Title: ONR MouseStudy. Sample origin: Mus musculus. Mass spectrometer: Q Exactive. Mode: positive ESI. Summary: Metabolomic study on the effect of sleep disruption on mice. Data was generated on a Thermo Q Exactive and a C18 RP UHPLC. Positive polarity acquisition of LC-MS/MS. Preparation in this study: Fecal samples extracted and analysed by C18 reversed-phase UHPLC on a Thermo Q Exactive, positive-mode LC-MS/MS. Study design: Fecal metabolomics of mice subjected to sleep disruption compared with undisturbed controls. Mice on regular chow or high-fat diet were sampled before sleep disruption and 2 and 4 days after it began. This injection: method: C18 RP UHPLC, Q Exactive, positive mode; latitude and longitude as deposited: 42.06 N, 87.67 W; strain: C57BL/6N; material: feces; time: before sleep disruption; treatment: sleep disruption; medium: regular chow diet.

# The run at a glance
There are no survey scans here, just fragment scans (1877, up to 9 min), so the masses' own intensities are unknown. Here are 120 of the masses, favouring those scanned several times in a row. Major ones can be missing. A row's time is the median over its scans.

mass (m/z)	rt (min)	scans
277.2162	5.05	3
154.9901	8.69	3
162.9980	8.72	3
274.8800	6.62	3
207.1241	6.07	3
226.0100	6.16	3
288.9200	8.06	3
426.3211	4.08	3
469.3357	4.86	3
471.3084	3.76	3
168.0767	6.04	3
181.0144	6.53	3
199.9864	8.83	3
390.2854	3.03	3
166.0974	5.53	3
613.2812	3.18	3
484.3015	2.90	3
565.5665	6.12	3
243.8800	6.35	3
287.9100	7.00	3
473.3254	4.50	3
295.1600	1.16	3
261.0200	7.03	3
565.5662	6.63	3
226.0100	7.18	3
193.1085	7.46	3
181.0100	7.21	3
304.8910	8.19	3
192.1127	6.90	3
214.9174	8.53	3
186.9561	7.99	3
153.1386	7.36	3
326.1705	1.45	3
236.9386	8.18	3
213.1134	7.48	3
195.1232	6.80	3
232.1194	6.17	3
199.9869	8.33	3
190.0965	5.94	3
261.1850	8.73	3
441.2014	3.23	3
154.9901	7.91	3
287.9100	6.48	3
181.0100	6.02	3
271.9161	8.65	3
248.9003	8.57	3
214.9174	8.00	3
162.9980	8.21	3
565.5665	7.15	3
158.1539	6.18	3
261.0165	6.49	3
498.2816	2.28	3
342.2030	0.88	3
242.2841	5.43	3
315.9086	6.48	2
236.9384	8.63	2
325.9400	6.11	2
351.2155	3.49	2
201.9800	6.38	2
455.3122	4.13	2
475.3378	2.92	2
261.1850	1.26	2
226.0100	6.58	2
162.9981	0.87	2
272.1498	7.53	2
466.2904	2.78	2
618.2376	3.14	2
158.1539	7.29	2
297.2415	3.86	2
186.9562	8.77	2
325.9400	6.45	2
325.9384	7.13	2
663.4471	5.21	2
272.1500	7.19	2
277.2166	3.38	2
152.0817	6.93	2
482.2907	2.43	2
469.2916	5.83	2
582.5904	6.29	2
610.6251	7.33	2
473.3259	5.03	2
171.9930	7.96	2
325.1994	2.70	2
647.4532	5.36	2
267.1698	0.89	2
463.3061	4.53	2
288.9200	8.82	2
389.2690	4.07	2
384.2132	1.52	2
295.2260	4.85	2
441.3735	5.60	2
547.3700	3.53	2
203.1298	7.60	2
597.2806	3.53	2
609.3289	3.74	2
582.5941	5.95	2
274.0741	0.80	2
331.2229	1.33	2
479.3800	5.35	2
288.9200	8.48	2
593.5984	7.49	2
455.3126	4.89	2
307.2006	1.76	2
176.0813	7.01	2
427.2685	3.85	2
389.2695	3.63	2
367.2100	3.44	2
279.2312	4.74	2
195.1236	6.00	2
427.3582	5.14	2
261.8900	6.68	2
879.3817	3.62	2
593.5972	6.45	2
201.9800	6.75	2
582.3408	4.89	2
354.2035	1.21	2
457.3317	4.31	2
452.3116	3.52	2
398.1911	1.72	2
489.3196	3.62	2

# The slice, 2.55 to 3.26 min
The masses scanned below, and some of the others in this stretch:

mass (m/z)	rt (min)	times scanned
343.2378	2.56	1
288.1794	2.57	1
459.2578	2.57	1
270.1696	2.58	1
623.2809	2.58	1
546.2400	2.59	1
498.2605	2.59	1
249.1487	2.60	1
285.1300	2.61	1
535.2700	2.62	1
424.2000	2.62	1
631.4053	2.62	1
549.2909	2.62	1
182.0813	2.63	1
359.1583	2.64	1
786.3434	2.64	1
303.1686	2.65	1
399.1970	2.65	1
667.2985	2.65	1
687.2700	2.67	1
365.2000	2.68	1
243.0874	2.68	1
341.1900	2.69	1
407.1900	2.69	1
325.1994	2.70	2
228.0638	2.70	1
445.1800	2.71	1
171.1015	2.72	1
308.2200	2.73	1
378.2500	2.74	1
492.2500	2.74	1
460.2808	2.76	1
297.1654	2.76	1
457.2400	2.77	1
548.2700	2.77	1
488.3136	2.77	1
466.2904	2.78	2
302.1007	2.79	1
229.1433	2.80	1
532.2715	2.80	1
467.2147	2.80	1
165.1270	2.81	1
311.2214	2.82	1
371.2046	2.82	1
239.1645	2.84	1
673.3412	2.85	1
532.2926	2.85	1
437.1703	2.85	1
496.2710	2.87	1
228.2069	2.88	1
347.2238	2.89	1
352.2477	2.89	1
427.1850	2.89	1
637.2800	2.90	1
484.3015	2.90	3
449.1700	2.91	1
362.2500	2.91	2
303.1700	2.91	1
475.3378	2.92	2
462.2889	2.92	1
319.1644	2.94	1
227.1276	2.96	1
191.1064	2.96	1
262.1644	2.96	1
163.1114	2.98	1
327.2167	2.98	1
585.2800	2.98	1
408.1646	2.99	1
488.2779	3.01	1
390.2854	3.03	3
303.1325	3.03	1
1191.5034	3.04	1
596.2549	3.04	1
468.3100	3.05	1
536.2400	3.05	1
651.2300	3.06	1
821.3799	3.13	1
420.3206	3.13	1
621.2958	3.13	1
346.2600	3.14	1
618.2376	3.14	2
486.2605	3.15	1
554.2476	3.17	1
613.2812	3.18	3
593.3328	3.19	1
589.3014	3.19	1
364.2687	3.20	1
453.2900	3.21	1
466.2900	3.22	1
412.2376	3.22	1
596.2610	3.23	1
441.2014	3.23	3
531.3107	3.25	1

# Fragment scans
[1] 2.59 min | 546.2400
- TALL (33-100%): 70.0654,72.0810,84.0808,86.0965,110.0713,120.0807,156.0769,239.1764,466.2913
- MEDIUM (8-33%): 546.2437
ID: Best ion formula, uncertain: C22H36N5O11+. This spectrum alone may not be enough to confirm it.
Possible structures for C22H35N5O11 [M+H]+ (probability): CC(C)C(NC(=O)C(N)CC(=O)O)C(=O)N1CCCC1C(=O)NC(CO)C(=O)NC(CCC(=O)O)C(=O)O (in silico) (0.12); not listed (0.88)
Assigned peaks: 70.0654 C4H8N+; 72.0810 C4H10N+; 84.0808 C5H10N+; 86.0965 C5H12N+; 110.0713 C5H8N3+; 120.0807 C8H10N+; 156.0769 C6H10N3O2+; 239.1764 C13H23N2O2+; 546.2437 precursor

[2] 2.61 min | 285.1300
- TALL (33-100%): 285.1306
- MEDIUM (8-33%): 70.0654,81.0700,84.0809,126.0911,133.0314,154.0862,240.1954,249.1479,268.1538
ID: Fragments with one fitting formula: 84.0809 C5H10N+, 81.0700 C6H9+, 70.0654 C4H8N+.

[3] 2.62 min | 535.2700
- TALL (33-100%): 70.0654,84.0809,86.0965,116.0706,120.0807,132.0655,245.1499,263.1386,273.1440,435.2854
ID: Fragments with one fitting formula: 132.0655 C5H10NO3+, 120.0807 C8H10N+, 116.0706 C5H10NO2+, 86.0965 C5H12N+, 84.0809 C5H10N+, 70.0654 C4H8N+.

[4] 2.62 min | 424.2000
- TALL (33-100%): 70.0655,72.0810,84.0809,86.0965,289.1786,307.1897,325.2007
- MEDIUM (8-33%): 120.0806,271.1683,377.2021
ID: Fragments with one fitting formula: 120.0806 C8H10N+, 86.0965 C5H12N+, 84.0809 C5H10N+, 72.0810 C4H10N+, 70.0655 C4H8N+.

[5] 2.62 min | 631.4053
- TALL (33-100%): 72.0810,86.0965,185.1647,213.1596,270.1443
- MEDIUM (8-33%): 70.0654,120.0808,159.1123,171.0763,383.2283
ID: [M+H]+ of C29H54N6O9; a weak lead is CC(C)CC(N)C(=O)NC(C(=O)NC(C(=O)NC(C(=O)NC(CO)C(=O)NC(CC(C)C)C(=O)O)C(C)C)C(C)O)C(C)C or something close to it.
Assigned peaks: 70.0654 C4H8N+; 72.0810 C4H10N+; 86.0965 C5H12N+; 120.0808 C8H10N+; 159.1123 C7H15N2O2+; 171.0763 C7H11N2O3+; 185.1647 C10H21N2O+; 213.1596 C11H21N2O2+; 270.1443 C12H20N3O4+

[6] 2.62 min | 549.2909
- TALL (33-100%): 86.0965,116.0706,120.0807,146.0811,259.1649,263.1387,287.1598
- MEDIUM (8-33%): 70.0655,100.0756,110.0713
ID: C27H41N4O8+; most likely C27H40N4O8 as [M+H]+. No structure assigned.
Assigned peaks: 70.0655 C4H8N+; 86.0965 C5H12N+; 100.0756 C5H10NO+; 110.0713 C5H8N3+; 116.0706 C5H10NO2+; 120.0807 C8H10N+; 146.0811 C6H12NO3+; 259.1649 C12H23N2O4+; 263.1387 C14H19N2O3+; 287.1598 C13H23N2O5+

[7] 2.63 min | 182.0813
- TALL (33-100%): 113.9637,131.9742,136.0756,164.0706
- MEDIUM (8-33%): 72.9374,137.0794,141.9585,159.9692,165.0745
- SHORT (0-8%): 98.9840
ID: Best ion formula, uncertain: C9H12NO3+. Much of the strong signal is not assigned to this ion.

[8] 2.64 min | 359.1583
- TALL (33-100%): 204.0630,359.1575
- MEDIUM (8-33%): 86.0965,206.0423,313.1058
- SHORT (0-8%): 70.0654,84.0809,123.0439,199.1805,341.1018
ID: C17H24N2NaO5+; most likely C17H24N2O5 as [M+Na]+. No structure assigned. A better scan would help confirm this.
Assigned peaks: 70.0654 C4H8N+; 84.0809 C5H10N+; 86.0965 C5H12N+; 123.0439 C7H7O2+; 204.0630 C9H11NNaO3+; 206.0423 C8H9NNaO4+; 313.1058 C16H18NaO5+; 359.1575 precursor

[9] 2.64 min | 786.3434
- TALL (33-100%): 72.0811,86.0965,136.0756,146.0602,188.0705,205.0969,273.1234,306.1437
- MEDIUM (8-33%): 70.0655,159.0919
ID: Fragments with one fitting formula: 159.0919 C10H11N2+, 86.0965 C5H12N+, 72.0811 C4H10N+, 70.0655 C4H8N+.

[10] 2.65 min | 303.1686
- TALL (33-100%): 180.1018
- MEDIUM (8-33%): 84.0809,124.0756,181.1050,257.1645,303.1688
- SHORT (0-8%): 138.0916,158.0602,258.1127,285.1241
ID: Best ion formula, uncertain: C17H23N2O3+.
Assigned peaks: 84.0809 C5H10N+; 124.0756 C7H10NO+; 158.0602 C10H8NO+; 180.1018 C10H14NO2+; 257.1645 C16H21N2O+; 303.1688 precursor

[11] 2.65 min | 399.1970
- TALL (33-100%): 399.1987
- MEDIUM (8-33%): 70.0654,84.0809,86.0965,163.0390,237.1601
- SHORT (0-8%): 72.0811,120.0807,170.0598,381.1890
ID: Formula candidates: C15H31N2O10+ 0.61. The first would be C15H30N2O10 as [M+H]+. If C15H31N2O10+: assigned ions: 381.1890 C15H29N2O9+, 237.1601 C13H21N2O2+, 170.0598 C11H8NO+, 163.0390 C9H7O3+, 120.0807 C8H10N+, 86.0965 C5H12N+, 84.0809 C5H10N+, 72.0811 C4H10N+, 70.0654 C4H8N+.

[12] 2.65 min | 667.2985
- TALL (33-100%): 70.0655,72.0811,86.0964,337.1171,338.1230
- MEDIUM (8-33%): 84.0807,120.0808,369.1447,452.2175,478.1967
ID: Best ion formula, uncertain: C34H43N4O10+. A better scan would help confirm this.
Assigned peaks: 70.0655 C4H8N+; 72.0811 C4H10N+; 84.0807 C5H10N+; 86.0964 C5H12N+; 120.0808 C8H10N+; 337.1171 C19H17N2O4+; 338.1230 C16H20NO7+; 369.1447 C20H21N2O5+; 452.2175 C25H30N3O5+; 478.1967 C26H28N3O6+

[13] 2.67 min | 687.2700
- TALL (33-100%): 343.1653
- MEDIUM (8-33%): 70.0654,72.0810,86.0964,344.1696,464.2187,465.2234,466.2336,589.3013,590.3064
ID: Fragments with one fitting formula: 86.0964 C5H12N+, 72.0810 C4H10N+, 70.0654 C4H8N+.

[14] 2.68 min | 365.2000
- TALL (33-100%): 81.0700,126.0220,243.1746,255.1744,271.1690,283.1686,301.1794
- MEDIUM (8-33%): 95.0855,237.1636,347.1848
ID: Fragments with one fitting formula: 95.0855 C7H11+, 81.0700 C6H9+.

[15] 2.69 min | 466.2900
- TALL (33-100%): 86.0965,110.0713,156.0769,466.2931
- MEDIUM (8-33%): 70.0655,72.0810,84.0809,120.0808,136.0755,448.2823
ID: Best ion formula, uncertain: C24H40N3O6+.
Assigned peaks: 70.0655 C4H8N+; 72.0810 C4H10N+; 84.0809 C5H10N+; 86.0965 C5H12N+; 110.0713 C5H8N3+; 120.0808 C8H10N+; 136.0755 C8H10NO+; 156.0769 C6H10N3O2+; 448.2823 C24H38N3O5+; 466.2931 precursor

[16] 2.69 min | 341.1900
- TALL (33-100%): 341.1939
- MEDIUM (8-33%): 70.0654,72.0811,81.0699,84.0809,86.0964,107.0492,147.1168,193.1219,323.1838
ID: Fragments with one fitting formula: 147.1168 C11H15+, 86.0964 C5H12N+, 84.0809 C5H10N+, 81.0699 C6H9+, 72.0811 C4H10N+, 70.0654 C4H8N+.

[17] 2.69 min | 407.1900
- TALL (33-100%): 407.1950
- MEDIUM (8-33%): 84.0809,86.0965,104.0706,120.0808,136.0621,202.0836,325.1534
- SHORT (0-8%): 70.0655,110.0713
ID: Fragments with one fitting formula: 120.0808 C8H10N+, 104.0706 C4H10NO2+, 86.0965 C5H12N+, 84.0809 C5H10N+, 70.0655 C4H8N+.

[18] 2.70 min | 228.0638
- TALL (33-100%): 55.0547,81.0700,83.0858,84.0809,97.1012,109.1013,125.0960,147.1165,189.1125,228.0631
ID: Best ion formula, uncertain: C11H11NNaO3+. Another ion of the same compound would help confirm this.

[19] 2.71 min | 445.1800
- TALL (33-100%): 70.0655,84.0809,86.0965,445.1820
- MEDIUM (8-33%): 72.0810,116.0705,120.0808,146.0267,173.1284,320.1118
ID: Fragments with one fitting formula: 120.0808 C8H10N+, 116.0705 C5H10NO2+, 86.0965 C5H12N+, 84.0809 C5H10N+, 72.0810 C4H10N+, 70.0655 C4H8N+. Formula candidates: C19H29N2O10+ 0.12; C23H29N2O5S+ 0.11.

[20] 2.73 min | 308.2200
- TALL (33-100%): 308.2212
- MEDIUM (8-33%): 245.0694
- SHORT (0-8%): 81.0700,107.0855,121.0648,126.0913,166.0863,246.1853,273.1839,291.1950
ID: Losses from the precursor: NH3 to 291.1950, H2O + NH3 to 273.1839. Fragments with one fitting formula: 107.0855 C8H11+, 81.0700 C6H9+.

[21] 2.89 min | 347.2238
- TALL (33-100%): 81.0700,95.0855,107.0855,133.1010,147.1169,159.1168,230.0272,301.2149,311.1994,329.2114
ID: Fragments with one fitting formula: 159.1168 C12H15+, 147.1169 C11H15+, 133.1010 C10H13+, 107.0855 C8H11+, 95.0855 C7H11+, 81.0700 C6H9+.

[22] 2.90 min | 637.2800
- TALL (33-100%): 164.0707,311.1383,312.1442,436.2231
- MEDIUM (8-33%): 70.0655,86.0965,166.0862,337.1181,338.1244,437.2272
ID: Fragments with one fitting formula: 86.0965 C5H12N+, 70.0655 C4H8N+.

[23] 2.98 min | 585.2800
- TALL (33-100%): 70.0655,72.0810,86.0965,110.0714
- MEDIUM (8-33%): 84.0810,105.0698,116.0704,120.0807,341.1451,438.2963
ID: Fragments with one fitting formula: 120.0807 C8H10N+, 116.0704 C5H10NO2+, 105.0698 C8H9+, 86.0965 C5H12N+, 84.0810 C5H10N+, 72.0810 C4H10N+, 70.0655 C4H8N+.

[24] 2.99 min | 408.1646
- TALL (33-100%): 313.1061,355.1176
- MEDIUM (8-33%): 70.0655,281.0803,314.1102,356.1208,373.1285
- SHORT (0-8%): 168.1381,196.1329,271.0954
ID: C20H26NO8+; most likely C20H22O8 as [M+NH4]+. No structure assigned.
Possible structures for C20H22O8 [M+NH4]+ (probability): COc1cc(CCC(=O)O)cc(-c2cc(CCC(=O)O)cc(OC)c2O)c1O (0.43); COc1ccc(-c2c(C(=O)O)cc(OC)c(OC)c2OC)c(CCC(=O)O)c1 (0.05); not listed (0.52)
Assigned peaks: 168.1381 C10H18NO+; 196.1329 C11H18NO2+; 271.0954 C16H15O4+; 281.0803 C17H13O4+; 313.1061 C18H17O5+; 355.1176 C20H19O6+; 373.1285 C20H21O7+

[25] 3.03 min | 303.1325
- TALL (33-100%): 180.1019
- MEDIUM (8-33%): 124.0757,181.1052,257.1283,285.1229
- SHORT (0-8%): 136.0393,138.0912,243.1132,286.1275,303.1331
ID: C16H19N2O4+; most likely C16H18N2O4 as [M+H]+. No structure assigned.
Possible structures for C16H18N2O4 [M+H]+ (probability): C=CC1=C(C)C(=CC2=C(C)C(CCC(=O)O)C(=O)N2)NC1=O (0.17); not listed (0.83)
Assigned peaks: 124.0757 C7H10NO+; 136.0393 C7H6NO2+; 138.0912 C8H12NO+; 180.1019 C10H14NO2+; 243.1132 C14H15N2O2+; 257.1283 C15H17N2O2+; 285.1229 C16H17N2O3+; 303.1331 precursor

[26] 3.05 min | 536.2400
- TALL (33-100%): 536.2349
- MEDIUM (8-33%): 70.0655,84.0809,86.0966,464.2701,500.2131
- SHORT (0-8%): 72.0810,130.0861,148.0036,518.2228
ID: Best ion formula, uncertain: C21H38N5O9S+. This spectrum alone may not be enough to confirm it.
Assigned peaks: 70.0655 C4H8N+; 72.0810 C4H10N+; 84.0809 C5H10N+; 86.0966 C5H12N+; 130.0861 C6H12NO2+; 464.2701 C19H38N5O8+; 536.2349 precursor

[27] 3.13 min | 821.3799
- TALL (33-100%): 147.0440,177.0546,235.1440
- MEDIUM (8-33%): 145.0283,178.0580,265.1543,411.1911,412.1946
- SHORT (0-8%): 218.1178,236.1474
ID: Best ion formula, uncertain: C46H53N4O10+.
Assigned peaks: 145.0283 C9H5O2+; 147.0440 C9H7O2+; 177.0546 C10H9O3+; 218.1178 C13H16NO2+; 235.1440 C13H19N2O2+; 265.1543 C14H21N2O3+; 411.1911 C23H27N2O5+

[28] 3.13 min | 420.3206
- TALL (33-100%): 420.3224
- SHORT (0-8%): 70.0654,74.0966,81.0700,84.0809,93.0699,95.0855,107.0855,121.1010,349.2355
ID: Fragments with one fitting formula: 107.0855 C8H11+, 95.0855 C7H11+, 93.0699 C7H9+, 84.0809 C5H10N+, 81.0700 C6H9+, 74.0966 C4H12N+, 70.0654 C4H8N+.

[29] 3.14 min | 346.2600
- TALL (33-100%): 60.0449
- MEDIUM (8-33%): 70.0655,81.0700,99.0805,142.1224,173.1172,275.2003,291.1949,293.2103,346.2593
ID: Fragments with one fitting formula: 81.0700 C6H9+, 70.0655 C4H8N+, 60.0449 C2H6NO+. Formula candidates: C18H36NO5+ 0.26.

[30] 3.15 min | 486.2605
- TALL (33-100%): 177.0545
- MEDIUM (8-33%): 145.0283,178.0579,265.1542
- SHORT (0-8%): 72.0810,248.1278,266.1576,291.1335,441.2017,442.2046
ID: Formula candidates: C26H36N3O6+ 0.08.

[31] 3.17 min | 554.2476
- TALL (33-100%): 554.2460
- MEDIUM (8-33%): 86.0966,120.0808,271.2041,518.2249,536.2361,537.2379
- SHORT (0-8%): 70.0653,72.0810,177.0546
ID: Losses from the precursor: H2O to 536.2361, 2 H2O to 518.2249. Fragments with one fitting formula: 120.0808 C8H10N+, 86.0966 C5H12N+, 72.0810 C4H10N+, 70.0653 C4H8N+. Formula candidates: C27H37N3NaO8+ 0.22.

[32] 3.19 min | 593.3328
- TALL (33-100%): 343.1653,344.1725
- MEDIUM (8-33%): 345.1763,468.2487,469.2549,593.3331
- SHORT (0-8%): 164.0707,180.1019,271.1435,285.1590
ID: C33H45N4O6+; most likely C33H44N4O6 as [M+H]+. No structure assigned.
Possible structures for C33H44N4O6 [M+H]+ (probability): CCC1=C(C)C(Cc2[nH]c(C=C3N=C(CC4NC(=O)C(C)C4CC)C(C)=C3CCC(=O)O)c(CCC(=O)O)c2C)NC1=O (in silico) (0.16); not listed (0.84)
Assigned peaks: 285.1590 C17H21N2O2+; 343.1653 C19H23N2O4+; 344.1725 C19H24N2O4+•; 468.2487 C26H34N3O5+; 593.3331 precursor

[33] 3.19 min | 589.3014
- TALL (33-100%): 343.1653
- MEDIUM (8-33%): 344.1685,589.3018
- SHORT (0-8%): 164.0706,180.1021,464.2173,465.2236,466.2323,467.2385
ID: [M+H]+ of C33H40N4O6; best candidate, uncertain: C=CC1=C(C)C(CC2=NC(=Cc3[nH]c(CC4NC(=O)C(C)=C4CC)c(C)c3CCC(=O)O)C(CCC(=O)O)=C2C)NC1=O.
Possible structures for C33H40N4O6 [M+H]+ (probability): C=CC1=C(C)C(CC2=NC(=Cc3[nH]c(CC4NC(=O)C(C)=C4CC)c(C)c3CCC(=O)O)C(CCC(=O)O)=C2C)NC1=O (0.55); not listed (0.45)
Assigned peaks: 343.1653 C19H23N2O4+; 589.3018 precursor

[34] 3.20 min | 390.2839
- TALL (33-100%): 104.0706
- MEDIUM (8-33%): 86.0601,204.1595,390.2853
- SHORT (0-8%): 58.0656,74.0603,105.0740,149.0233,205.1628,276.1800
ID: Formula candidates: C20H40NO6+ 0.80. If C20H40NO6+: peaks explained: 276.1800 C13H26NO5+, 204.1595 C10H22NO3+, 104.0706 C4H10NO2+, 86.0601 C4H8NO+.

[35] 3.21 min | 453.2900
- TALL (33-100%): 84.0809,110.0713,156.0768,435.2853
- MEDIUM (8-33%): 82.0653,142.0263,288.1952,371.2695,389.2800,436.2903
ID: Fragments with one fitting formula: 84.0809 C5H10N+, 82.0653 C5H8N+.

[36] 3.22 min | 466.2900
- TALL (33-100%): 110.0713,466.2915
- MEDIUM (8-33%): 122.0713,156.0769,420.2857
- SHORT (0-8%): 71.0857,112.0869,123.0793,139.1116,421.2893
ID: Best ion formula, uncertain: C24H40N3O6+.
Assigned peaks: 71.0857 C5H11+; 110.0713 C5H8N3+; 112.0869 C5H10N3+; 122.0713 C6H8N3+; 123.0793 C6H9N3+•; 139.1116 C9H15O+; 156.0769 C6H10N3O2+; 420.2857 C23H38N3O4+; 466.2915 precursor

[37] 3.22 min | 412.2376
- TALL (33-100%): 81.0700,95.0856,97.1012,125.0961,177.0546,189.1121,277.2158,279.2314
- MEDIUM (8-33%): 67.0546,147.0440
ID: Best ion formula, uncertain: C18H38NO7S+. A better scan would help confirm this.
Assigned peaks: 67.0546 C5H7+; 81.0700 C6H9+; 95.0856 C7H11+; 97.1012 C7H13+; 125.0961 C8H13O+; 147.0440 C9H7O2+; 177.0546 C10H9O3+; 189.1121 C9H17O4+

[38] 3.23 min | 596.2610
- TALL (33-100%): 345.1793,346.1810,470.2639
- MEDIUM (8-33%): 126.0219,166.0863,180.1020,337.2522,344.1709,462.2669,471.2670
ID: Unassigned.

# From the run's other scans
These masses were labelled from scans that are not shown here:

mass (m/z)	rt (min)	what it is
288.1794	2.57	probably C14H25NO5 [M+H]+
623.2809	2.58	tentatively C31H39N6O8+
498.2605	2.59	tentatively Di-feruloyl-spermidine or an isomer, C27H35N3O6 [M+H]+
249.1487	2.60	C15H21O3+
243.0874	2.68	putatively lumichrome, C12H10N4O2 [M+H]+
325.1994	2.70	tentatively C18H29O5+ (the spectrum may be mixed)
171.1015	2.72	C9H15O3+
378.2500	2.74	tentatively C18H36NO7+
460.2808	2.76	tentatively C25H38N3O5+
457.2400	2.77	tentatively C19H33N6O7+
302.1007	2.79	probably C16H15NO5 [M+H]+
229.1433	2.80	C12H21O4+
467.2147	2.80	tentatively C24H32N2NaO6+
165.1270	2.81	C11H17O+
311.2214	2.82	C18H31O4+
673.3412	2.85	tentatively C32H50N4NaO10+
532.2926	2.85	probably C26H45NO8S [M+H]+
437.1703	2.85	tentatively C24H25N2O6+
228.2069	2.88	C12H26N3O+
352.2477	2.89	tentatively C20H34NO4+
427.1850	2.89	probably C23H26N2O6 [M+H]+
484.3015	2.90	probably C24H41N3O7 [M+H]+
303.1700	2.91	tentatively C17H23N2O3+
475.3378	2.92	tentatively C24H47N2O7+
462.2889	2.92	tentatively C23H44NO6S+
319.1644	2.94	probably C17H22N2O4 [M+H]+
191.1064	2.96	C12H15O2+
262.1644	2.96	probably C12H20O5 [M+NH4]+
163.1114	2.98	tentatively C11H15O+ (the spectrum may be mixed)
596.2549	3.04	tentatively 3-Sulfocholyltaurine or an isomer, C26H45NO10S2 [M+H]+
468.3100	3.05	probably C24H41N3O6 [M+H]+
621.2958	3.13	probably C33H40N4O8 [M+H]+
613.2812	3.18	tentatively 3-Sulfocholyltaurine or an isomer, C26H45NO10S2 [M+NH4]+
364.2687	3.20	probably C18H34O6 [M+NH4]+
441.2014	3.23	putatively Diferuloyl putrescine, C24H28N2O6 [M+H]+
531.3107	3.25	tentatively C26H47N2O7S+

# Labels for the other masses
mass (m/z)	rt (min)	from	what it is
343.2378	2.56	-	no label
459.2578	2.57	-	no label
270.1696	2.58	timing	probably [M+H-H2O]+ of the molecule that gives 288.1794 (C14H25NO5)
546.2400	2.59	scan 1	tentatively C22H36N5O11+
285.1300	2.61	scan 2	no label
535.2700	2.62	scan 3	no label
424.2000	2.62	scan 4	no label
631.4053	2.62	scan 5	tentatively CC(C)CC(N)C(=O)NC(C(=O)NC(C(=O)NC(C(=O)NC(CO)C(=O)NC(CC(C)C)C(=O)O)C(C)C)C(C)O)C(C)C or an isomer, C29H54N6O9 [M+H]+
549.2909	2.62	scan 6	probably C27H40N4O8 [M+H]+
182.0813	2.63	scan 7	tentatively C9H12NO3+ (the spectrum may be mixed)
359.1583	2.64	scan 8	probably C17H24N2O5 [M+Na]+
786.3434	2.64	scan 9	no label
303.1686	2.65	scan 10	tentatively C17H23N2O3+
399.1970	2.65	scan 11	no label
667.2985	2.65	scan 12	tentatively C34H43N4O10+
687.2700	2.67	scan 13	no label
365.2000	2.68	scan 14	no label
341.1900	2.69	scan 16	no label
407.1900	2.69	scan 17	no label
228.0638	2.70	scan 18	tentatively C11H11NNaO3+
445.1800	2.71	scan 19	no label
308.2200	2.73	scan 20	no label
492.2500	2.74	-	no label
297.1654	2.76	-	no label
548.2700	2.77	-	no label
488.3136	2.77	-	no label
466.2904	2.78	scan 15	tentatively C24H40N3O6+
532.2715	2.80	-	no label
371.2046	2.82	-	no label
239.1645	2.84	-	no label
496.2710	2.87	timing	probably [M+H-2H2O]+ of the molecule that gives 532.2926 (C26H45NO8S)
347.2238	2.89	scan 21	no label
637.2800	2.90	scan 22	no label
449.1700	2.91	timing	probably [M+Na]+ of the molecule that gives 427.1850 (C23H26N2O6)
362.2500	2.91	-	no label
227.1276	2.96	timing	probably [M+H-H2O]+ of the molecule that gives 262.1644 (C12H20O5)
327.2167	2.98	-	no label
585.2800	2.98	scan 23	no label
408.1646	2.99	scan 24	probably C20H22O8 [M+NH4]+
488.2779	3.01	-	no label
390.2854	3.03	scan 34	no label
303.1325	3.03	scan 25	probably C16H18N2O4 [M+H]+
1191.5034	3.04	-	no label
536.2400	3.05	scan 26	tentatively C21H38N5O9S+
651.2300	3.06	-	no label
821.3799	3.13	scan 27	tentatively C46H53N4O10+
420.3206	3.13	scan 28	no label
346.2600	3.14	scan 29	no label
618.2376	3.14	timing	probably [M+Na]+ of the molecule that gives 613.2812 (tentatively 3-Sulfocholyltaurine or an isomer)
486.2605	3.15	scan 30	no label
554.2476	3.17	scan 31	no label
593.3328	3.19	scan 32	probably C33H44N4O6 [M+H]+
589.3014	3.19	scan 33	tentatively C=CC1=C(C)C(CC2=NC(=Cc3[nH]c(CC4NC(=O)C(C)=C4CC)c(C)c3CCC(=O)O)C(CCC(=O)O)=C2C)NC1=O, C33H40N4O6 [M+H]+
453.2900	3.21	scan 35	no label
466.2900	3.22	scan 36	tentatively C24H40N3O6+
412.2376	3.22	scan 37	tentatively C18H38NO7S+
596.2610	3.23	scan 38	no label

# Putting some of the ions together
- At 2.57 min, 2 masses probably come from one molecule, C14H25NO5: 288.1794 [M+H]+ and 270.1696 [M+H-H2O]+.
- At 2.85 min, 2 masses probably come from one molecule, C26H45NO8S: 532.2926 [M+H]+ and 496.2710 [M+H-2H2O]+.
- At 2.89 min, 2 masses probably come from one molecule, C23H26N2O6: 427.1850 [M+H]+ and 449.1700 [M+Na]+.
- At 2.96 min, 2 masses probably come from one molecule, C12H20O5: 262.1644 [M+NH4]+ and 227.1276 [M+H-H2O]+.
- At 3.18 min, 2 masses probably come from one molecule, tentatively 3-Sulfocholyltaurine or an isomer (C26H45NO10S2): 613.2812 [M+NH4]+ and 618.2376 [M+Na]+.